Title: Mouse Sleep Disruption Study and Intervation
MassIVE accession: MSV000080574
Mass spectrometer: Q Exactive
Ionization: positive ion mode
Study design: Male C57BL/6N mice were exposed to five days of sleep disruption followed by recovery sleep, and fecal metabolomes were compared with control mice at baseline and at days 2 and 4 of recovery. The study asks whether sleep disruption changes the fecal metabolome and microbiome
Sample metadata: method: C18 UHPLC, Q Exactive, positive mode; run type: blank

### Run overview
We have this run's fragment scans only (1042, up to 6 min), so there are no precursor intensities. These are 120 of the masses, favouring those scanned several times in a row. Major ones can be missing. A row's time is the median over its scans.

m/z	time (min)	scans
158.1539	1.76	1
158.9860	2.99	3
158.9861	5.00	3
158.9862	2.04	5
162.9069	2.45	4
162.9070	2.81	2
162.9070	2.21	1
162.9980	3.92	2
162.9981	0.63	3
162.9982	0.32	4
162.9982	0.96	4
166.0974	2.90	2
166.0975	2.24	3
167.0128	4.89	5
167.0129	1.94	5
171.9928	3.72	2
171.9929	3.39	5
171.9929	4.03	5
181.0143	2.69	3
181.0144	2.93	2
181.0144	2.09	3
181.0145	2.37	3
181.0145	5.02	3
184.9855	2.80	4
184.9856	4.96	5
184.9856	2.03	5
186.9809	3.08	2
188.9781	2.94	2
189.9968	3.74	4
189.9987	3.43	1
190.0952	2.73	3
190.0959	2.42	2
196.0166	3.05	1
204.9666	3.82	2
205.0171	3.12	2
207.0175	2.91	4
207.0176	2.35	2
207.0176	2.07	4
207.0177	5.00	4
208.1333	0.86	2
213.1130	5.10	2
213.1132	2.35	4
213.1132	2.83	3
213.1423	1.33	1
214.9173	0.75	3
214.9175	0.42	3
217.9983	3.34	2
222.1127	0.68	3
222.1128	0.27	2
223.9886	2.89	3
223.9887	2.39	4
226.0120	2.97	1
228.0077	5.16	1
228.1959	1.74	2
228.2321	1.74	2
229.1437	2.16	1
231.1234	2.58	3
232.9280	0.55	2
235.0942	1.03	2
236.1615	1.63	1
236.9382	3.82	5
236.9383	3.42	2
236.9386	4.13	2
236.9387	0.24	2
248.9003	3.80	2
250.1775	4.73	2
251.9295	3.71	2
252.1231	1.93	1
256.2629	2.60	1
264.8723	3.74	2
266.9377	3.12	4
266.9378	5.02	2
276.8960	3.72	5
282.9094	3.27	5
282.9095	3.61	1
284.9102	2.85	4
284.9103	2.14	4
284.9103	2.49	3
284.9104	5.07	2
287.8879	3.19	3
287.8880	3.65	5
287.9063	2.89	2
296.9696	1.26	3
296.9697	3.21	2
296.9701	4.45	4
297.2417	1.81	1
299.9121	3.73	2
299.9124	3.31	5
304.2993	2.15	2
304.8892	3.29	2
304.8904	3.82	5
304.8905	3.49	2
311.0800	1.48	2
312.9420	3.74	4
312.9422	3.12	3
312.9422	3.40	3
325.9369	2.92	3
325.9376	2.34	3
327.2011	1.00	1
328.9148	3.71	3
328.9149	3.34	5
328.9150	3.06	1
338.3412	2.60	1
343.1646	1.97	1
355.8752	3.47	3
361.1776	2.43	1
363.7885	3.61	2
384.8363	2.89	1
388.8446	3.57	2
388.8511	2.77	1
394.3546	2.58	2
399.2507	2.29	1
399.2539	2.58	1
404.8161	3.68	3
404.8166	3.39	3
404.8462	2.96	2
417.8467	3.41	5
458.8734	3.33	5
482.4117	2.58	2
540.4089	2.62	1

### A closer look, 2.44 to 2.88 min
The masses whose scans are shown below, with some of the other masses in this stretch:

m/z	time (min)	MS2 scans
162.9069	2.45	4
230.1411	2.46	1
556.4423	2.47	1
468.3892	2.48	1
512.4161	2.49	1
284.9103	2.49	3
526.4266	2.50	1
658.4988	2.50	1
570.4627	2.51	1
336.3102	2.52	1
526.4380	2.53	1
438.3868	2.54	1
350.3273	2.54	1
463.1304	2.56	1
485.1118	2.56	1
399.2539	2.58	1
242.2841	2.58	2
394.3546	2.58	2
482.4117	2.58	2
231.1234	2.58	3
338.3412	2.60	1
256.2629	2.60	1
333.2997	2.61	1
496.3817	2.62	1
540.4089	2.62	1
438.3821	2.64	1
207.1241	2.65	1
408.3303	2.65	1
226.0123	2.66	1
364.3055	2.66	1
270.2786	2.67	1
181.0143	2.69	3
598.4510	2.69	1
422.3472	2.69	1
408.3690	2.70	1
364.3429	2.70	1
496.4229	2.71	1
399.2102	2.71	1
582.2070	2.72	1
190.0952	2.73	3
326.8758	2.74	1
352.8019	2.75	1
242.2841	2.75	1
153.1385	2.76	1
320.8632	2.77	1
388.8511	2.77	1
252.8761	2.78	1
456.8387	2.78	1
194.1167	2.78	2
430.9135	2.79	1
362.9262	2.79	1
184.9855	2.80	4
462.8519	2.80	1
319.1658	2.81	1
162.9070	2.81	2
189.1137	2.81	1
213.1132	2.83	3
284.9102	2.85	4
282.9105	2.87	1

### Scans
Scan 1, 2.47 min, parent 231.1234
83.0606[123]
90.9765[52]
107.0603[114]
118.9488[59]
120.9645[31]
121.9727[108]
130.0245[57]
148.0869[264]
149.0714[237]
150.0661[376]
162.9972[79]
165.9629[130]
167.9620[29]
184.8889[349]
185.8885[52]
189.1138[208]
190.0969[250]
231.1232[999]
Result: Tentative composition C12H15N4O+. Estimated probability 0.64.
Peak formulas, by exact mass: 83.0606 = C4H7N2+ (C8H8N2O lost) | 107.0603 = C6H7N2+ (C6H8N2O lost) | 148.0869 = C8H10N3+ (C4H5NO lost) | 149.0714 = C8H9N2O+ (C4H6N2 lost) | 150.0661 = C7H8N3O+ (C5H7N lost) | 189.1138 = C10H13N4+ (C2H2O lost) | 190.0969 = C10H12N3O+ (C2H3N lost) | 231.1232 = precursor

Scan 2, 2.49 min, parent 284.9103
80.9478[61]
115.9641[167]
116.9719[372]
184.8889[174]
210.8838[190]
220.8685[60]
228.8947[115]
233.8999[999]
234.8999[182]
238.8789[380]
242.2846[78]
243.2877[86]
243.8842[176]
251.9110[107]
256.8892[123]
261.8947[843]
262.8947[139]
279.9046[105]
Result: Reads as inorganic or metal-containing ion. Estimated probability 0.80.

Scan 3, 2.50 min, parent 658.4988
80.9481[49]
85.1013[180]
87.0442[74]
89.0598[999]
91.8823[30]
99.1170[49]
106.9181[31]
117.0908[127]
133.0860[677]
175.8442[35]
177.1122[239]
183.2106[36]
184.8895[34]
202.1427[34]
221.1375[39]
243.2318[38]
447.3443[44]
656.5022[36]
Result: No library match. No formula scored well.

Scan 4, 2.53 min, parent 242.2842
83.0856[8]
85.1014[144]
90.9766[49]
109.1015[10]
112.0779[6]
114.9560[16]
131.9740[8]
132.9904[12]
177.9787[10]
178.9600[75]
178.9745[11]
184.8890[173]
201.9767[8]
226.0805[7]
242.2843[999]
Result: The ion is C16H36N+.

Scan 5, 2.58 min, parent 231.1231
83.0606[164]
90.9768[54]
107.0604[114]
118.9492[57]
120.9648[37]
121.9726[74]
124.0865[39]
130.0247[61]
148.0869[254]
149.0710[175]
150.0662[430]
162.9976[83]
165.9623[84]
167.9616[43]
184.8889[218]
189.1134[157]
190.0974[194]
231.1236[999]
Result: Tentative composition C12H15N4O+. Estimated probability 0.64.
Peak formulas, by exact mass: 83.0606 = C4H7N2+ (C8H8N2O lost) | 107.0604 = C6H7N2+ (C6H8N2O lost) | 124.0865 = C6H10N3+ (C6H5NO lost) | 148.0869 = C8H10N3+ (C4H5NO lost) | 149.0710 = C8H9N2O+ (C4H6N2 lost) | 150.0662 = C7H8N3O+ (C5H7N lost) | 189.1134 = C10H13N4+ (C2H2O lost) | 190.0974 = C10H12N3O+ (C2H3N lost) | 231.1236 = precursor

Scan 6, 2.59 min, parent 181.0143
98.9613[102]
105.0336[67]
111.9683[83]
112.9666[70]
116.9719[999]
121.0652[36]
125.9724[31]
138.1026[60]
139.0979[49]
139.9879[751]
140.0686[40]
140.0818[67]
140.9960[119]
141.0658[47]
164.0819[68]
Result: Reads as inorganic or metal-containing ion. Estimated probability 0.80.

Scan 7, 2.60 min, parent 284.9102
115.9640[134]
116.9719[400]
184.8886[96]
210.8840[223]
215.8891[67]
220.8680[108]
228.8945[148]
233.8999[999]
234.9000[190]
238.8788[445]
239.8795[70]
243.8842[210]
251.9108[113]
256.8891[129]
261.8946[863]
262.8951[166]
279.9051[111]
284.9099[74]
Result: Reads as inorganic or metal-containing ion. Estimated probability 0.80.

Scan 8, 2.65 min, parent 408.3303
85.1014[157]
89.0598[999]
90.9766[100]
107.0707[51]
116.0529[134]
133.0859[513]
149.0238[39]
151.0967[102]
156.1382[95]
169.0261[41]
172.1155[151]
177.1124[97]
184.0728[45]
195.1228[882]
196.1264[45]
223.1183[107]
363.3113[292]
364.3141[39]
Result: [M+NH4]+ of C21H42O6; a weak lead is 2-[2-[2-(2-dodecoxyethoxy)ethoxy]ethoxy]ethyl formate, CCCCCCCCCCCCOCCOCCOCCOCCOC=O or something close to it. Estimated probability 0.64.
Peak formulas, by exact mass: 85.1014 = C6H13+ | 107.0707 = C4H11O3+ | 151.0967 = C6H15O4+ | 156.1382 = C9H18NO+ | 195.1228 = C8H19O5+ | 223.1183 = C9H19O6+ (C12H27N lost) | 363.3113 = C20H43O5+ (CH3NO lost)

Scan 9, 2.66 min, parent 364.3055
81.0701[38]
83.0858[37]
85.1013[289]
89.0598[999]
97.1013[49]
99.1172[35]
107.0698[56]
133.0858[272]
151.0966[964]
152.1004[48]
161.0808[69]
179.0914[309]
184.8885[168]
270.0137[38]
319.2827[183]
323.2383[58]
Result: [M+NH4]+ of C19H38O5; a weak lead is 2-[2-(2-dodecoxyethoxy)ethoxy]ethyl formate, CCCCCCCCCCCCOCCOCCOCCOC=O or something close to it. Estimated probability 0.60.
Peak formulas, by exact mass: 85.1013 = C6H13+ | 97.1013 = C7H13+ | 107.0698 = C4H11O3+ | 151.0966 = C6H15O4+ | 161.0808 = C7H13O4+ | 179.0914 = C7H15O5+ (C12H27N lost) | 319.2827 = C18H39O4+ (CH3NO lost)

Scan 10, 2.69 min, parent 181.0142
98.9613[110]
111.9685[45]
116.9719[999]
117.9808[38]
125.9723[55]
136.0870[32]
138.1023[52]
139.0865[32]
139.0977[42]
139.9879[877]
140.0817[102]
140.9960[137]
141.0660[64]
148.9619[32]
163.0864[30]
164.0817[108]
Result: Reads as inorganic or metal-containing ion. Estimated probability 0.80.

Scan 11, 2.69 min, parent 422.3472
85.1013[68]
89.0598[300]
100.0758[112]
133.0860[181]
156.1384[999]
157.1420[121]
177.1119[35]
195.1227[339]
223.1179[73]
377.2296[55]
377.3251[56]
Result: Tentative composition C22H48NO6+. Estimated probability 0.86. Class: Carboxylic acids and derivatives.
Peak formulas, by exact mass: 85.1013 = C6H13+ | 156.1384 = C9H18NO+ | 195.1227 = C8H19O5+ | 223.1179 = C9H19O6+ (C13H29N lost) | 377.3251 = C21H45O5+ (CH3NO lost)

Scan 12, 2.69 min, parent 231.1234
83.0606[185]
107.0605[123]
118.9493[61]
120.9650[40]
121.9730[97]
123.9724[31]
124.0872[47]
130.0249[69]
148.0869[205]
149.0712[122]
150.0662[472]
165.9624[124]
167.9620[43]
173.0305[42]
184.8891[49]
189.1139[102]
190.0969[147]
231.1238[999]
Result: The ion is C12H15N4O+. This scan alone may not settle the call. Estimated probability 0.94.
Peak formulas, by exact mass: 83.0606 = C4H7N2+ (C8H8N2O lost) | 107.0605 = C6H7N2+ (C6H8N2O lost) | 124.0872 = C6H10N3+ (C6H5NO lost) | 148.0869 = C8H10N3+ (C4H5NO lost) | 149.0712 = C8H9N2O+ (C4H6N2 lost) | 150.0662 = C7H8N3O+ (C5H7N lost) | 189.1139 = C10H13N4+ (C2H2O lost) | 190.0969 = C10H12N3O+ (C2H3N lost) | 231.1238 = precursor

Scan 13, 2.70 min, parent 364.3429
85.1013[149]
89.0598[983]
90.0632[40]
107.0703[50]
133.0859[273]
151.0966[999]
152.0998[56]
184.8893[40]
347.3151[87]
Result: [M+NH4]+ of C20H42O4; a weak lead is 2-[2-(2-tetradecoxyethoxy)ethoxy]ethanol, CCCCCCCCCCCCCCOCCOCCOCCO or something close to it. Estimated probability 0.61. Class: Organooxygen compounds.
Peak formulas, by exact mass: 85.1013 = C6H13+ | 107.0703 = C4H11O3+ | 151.0966 = C6H15O4+ | 347.3151 = C20H43O4+ (NH3 lost)

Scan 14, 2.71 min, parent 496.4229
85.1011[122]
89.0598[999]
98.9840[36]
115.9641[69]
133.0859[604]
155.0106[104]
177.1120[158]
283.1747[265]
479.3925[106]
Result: C26H58NO7+; most likely C26H54O7 as [M+NH4]+. No structure assigned. Estimated probability 0.89.
Peak formulas, by exact mass: 85.1011 = C6H13+ | 283.1747 = C12H27O7+ | 479.3925 = C26H55O7+ (NH3 lost)

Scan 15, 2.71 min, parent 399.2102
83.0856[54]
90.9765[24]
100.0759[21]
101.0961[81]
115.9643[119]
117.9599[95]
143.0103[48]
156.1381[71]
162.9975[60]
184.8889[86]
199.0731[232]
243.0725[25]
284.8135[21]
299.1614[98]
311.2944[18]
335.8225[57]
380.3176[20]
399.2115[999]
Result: C17H32N2NaO7+; most likely C17H32N2O7 as [M+Na]+. No structure assigned. This ion alone may not settle the call. Estimated probability 0.76.
Peak formulas, by exact mass: 83.0856 = C6H11+ | 100.0759 = C5H10NO+ | 101.0961 = C6H13O+ | 156.1381 = C9H18NO+ | 162.9975 = C3H3N2O6+ | 299.1614 = C14H23N2O5+ | 399.2115 = precursor

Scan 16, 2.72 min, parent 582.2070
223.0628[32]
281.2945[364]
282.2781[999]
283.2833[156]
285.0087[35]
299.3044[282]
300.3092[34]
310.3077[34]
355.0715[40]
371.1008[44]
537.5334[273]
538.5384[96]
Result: Reads as siloxane background ion. This scan alone may not settle the call. Estimated probability 0.93.

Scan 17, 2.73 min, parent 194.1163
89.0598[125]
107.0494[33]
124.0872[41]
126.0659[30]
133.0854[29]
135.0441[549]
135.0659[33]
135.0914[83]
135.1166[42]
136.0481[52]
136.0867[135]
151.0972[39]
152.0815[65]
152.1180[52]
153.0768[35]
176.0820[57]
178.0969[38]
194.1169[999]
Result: Tentative composition C11H16NO2+. This scan alone may not settle the call. Estimated probability 0.90.
Peak formulas, by exact mass: 107.0494 = C7H7O+ (C4H9NO lost) | 135.0441 = C8H7O2+ (C3H9N lost) | 135.1166 = C10H15+ (CHNO2 lost) | 176.0820 = C11H12O2+• | 194.1169 = precursor

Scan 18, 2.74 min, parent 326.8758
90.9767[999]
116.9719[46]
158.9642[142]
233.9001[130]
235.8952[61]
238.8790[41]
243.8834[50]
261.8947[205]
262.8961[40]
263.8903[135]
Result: Reads as inorganic or metal-containing ion. Estimated probability 0.80.

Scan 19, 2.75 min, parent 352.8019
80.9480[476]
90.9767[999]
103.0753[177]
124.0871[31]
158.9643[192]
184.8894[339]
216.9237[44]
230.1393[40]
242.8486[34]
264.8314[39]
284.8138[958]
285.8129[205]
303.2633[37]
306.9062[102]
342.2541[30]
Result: Reads as inorganic or metal-containing ion. Estimated probability 0.80.

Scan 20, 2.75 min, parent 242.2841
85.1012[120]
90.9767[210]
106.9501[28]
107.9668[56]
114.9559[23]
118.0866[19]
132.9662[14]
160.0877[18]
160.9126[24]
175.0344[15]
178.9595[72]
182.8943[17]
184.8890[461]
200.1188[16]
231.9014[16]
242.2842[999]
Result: The ion is C16H36N+.

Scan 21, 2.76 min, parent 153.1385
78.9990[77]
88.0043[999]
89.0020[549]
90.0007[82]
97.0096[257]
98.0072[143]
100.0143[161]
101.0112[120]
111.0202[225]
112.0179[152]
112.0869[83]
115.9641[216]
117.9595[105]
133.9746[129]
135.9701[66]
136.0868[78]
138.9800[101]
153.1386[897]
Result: Tentative composition C9H17N2+. This ion alone may not settle the call. Some main peaks are unassigned, so the spectrum may be mixed.

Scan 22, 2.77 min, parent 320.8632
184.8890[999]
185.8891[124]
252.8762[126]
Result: Reads as inorganic or metal-containing ion. Estimated probability 0.80.

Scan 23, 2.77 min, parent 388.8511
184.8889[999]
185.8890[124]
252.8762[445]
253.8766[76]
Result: Reads as inorganic or metal-containing ion. Estimated probability 0.80.

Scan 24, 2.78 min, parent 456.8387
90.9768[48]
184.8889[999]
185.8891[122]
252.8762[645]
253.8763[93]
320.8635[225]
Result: Reads as inorganic or metal-containing ion. Estimated probability 0.80.

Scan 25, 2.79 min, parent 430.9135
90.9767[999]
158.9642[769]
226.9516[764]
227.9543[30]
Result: Reads as salt cluster ion. Estimated probability 0.84.

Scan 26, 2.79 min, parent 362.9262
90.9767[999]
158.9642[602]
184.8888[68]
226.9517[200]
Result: Reads as salt cluster ion. Estimated probability 0.80.

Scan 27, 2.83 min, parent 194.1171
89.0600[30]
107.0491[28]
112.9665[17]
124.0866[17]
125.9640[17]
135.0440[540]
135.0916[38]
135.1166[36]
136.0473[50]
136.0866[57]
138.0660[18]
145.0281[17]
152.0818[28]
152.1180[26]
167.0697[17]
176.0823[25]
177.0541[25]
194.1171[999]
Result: The ion is C11H16NO2+. Estimated probability 0.98.
Peak formulas, by exact mass: 107.0491 = C7H7O+ (C4H9NO lost) | 135.0440 = C8H7O2+ (C3H9N lost) | 135.1166 = C10H15+ (CHNO2 lost) | 194.1171 = precursor

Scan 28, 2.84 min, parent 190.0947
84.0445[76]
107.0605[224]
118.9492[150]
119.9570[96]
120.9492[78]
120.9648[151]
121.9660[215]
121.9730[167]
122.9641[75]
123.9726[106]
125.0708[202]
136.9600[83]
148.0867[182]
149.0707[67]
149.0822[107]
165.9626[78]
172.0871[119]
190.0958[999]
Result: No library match. No formula scored well.

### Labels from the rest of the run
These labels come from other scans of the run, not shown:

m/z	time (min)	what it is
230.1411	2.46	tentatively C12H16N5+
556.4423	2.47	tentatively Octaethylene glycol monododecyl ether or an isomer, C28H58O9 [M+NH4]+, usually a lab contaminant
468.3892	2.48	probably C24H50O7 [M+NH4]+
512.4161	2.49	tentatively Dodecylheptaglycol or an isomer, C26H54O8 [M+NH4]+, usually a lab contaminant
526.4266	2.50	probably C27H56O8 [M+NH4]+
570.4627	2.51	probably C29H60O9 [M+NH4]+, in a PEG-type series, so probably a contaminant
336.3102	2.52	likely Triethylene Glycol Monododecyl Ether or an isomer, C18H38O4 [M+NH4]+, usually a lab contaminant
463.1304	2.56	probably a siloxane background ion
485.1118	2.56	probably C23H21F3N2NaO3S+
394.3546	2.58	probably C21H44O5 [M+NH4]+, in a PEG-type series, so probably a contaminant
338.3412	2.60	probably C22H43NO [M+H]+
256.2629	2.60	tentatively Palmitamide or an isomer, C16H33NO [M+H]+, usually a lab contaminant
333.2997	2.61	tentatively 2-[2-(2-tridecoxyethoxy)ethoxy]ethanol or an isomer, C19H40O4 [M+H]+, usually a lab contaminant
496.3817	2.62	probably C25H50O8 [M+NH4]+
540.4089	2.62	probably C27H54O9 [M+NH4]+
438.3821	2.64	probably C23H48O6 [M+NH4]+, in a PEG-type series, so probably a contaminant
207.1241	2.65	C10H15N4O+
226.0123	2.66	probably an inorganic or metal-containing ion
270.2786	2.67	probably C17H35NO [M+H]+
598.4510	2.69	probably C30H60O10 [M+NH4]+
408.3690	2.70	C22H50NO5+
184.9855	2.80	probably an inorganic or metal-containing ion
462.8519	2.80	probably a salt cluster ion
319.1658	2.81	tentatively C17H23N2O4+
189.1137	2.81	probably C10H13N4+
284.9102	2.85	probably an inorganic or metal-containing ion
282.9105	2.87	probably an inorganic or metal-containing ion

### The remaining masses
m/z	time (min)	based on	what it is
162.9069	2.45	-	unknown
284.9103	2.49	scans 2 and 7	probably an inorganic or metal-containing ion
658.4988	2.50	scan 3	unknown
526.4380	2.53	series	probably an ethoxylated polymer, one of a series 44.026 Da apart in neutral mass
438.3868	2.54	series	probably an ethoxylated polymer, one of a series 44.026 Da apart in neutral mass
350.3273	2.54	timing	probably [M+NH4]+ of the molecule that gives 333.2997 (tentatively 2-[2-(2-tridecoxyethoxy)ethoxy]ethanol or an isomer), usually a lab contaminant
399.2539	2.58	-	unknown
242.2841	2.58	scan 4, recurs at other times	probably C16H36N+ (perhaps background, or a peak's tail)
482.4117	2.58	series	probably an ethoxylated polymer, one of a series 44.026 Da apart in neutral mass
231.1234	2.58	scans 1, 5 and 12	tentatively C12H15N4O+
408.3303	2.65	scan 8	tentatively 2-[2-[2-(2-dodecoxyethoxy)ethoxy]ethoxy]ethyl formate or an isomer, C21H42O6 [M+NH4]+, usually a lab contaminant
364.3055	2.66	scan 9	tentatively 2-[2-(2-dodecoxyethoxy)ethoxy]ethyl formate or an isomer, C19H38O5 [M+NH4]+, usually a lab contaminant
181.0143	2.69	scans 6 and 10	probably an inorganic or metal-containing ion
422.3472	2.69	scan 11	tentatively C22H48NO6+
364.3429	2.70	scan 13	tentatively 2-[2-(2-tetradecoxyethoxy)ethoxy]ethanol or an isomer, C20H42O4 [M+NH4]+, usually a lab contaminant
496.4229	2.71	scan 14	probably C26H54O7 [M+NH4]+
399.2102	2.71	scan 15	probably C17H32N2O7 [M+Na]+
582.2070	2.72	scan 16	probably a siloxane background ion
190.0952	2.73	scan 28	unknown
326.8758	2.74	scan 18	probably an inorganic or metal-containing ion
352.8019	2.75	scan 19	probably an inorganic or metal-containing ion
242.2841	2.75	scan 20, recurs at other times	probably C16H36N+ (perhaps background, or a peak's tail)
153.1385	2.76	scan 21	tentatively C9H17N2+ (the spectrum may be mixed)
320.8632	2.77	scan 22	probably an inorganic or metal-containing ion
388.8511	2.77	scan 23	probably an inorganic or metal-containing ion
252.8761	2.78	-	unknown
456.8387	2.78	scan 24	probably an inorganic or metal-containing ion
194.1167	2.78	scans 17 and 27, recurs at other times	tentatively C11H16NO2+ (perhaps background, or a peak's tail)
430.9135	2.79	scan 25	probably a salt cluster ion
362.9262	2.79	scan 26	probably a salt cluster ion
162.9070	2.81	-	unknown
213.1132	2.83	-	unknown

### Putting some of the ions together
- At 2.61 min, 2 masses probably come from one molecule, tentatively 2-[2-(2-tridecoxyethoxy)ethoxy]ethanol or an isomer (C19H40O4), usually a lab contaminant: 333.2997 [M+H]+ and 350.3273 [M+NH4]+.